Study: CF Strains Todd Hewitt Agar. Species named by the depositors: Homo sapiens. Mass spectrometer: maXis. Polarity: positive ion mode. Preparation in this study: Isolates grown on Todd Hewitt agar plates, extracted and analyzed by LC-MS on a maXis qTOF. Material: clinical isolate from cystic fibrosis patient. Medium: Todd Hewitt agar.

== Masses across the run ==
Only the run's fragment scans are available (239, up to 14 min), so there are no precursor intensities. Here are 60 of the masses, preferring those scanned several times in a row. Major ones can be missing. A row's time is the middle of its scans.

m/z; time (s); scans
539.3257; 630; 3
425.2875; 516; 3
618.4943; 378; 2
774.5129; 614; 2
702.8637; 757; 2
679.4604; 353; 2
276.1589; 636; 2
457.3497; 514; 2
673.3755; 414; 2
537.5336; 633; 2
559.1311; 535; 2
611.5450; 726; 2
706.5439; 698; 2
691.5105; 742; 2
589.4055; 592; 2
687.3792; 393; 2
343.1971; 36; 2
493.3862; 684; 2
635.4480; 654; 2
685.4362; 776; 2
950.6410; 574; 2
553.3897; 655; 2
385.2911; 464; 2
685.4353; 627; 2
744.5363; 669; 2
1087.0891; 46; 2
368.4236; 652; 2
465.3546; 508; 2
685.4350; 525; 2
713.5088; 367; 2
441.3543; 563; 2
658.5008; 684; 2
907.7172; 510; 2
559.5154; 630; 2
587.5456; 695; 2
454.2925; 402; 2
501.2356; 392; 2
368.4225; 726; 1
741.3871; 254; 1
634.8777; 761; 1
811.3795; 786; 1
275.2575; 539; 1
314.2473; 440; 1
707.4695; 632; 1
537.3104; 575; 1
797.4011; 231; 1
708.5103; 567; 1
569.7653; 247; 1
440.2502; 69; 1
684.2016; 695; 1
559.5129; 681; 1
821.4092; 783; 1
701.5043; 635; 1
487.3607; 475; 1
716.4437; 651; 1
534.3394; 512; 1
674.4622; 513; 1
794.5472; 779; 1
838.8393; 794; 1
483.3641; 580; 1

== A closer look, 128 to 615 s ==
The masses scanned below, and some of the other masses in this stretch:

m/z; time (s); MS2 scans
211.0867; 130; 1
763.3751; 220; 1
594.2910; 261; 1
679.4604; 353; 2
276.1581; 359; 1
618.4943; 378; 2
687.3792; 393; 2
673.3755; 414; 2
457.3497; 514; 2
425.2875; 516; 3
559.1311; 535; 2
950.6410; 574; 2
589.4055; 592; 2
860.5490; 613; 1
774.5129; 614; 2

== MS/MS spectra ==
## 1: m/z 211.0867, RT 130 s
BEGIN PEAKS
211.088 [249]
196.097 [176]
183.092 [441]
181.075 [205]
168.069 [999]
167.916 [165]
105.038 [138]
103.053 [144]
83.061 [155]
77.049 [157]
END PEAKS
Tentatively Pyocyanin, C[n+]1c2ccccc2nc2c([O-])cccc21 (C13H10N2O, [M+H]+). Confidence 0.57.
Peaks: m/z 211.088 precursor | m/z 183.092 C12H11N2+ (CO lost) | m/z 181.075 C12H9N2+ (CH2O lost) | m/z 103.053 C8H7+ (C5H4N2O lost)
Structure candidates, most likely first: 57% Pyocyanin, C[n+]1c2ccccc2nc2c([O-])cccc21 as [M+H]+ | 7% 1-Methoxyphenazine, COc1cccc2nc3ccccc3nc12 as [M+H]+ | 7% C[n+]1c2ccccc2nc2cc(O)ccc21 as [M]+ | 29% other

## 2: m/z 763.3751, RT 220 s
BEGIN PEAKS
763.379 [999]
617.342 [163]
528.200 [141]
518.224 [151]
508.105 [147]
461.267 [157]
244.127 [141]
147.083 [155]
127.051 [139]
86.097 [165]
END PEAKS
Likely formula C36H52N8O9 ([M+Na]+, ion C36H52N8NaO9+). Another ion of the same compound would help confirm this. Confidence 0.72.
Peaks: m/z 763.379 precursor | m/z 508.105 C21H19N5NaO9+ | m/z 86.097 C5H12N+

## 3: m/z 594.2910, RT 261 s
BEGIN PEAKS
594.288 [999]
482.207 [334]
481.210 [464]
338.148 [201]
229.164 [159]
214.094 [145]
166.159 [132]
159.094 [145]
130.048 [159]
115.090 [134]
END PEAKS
Fragments with one fitting formula: 166.159 C11H20N+. No confident formula. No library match.

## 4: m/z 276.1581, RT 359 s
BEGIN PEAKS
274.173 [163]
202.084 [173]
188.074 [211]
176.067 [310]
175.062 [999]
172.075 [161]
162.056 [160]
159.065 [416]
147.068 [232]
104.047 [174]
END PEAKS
Tentative composition C16H22NO3+. Confidence 0.60.
Peaks: m/z 202.084 C12H12NO2+ (C4H10O lost) | m/z 172.075 C11H10NO+ (C5H12O2 lost)

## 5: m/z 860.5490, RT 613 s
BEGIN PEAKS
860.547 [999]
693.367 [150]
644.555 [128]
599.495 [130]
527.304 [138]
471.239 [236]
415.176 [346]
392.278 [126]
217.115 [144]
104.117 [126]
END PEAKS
Fragments with one fitting formula: 104.117 C4H14N3+. No confident formula. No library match.

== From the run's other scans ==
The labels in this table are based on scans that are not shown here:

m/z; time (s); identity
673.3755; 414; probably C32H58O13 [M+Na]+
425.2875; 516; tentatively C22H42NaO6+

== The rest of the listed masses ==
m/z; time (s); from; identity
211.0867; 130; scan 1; tentatively Pyocyanin, C13H10N2O [M+H]+
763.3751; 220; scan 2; probably C36H52N8O9 [M+Na]+
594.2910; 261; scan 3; unlabelled
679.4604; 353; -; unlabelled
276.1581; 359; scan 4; tentatively C16H22NO3+
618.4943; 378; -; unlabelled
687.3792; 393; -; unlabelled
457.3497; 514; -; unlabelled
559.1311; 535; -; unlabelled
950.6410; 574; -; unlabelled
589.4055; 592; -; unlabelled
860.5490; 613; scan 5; unlabelled
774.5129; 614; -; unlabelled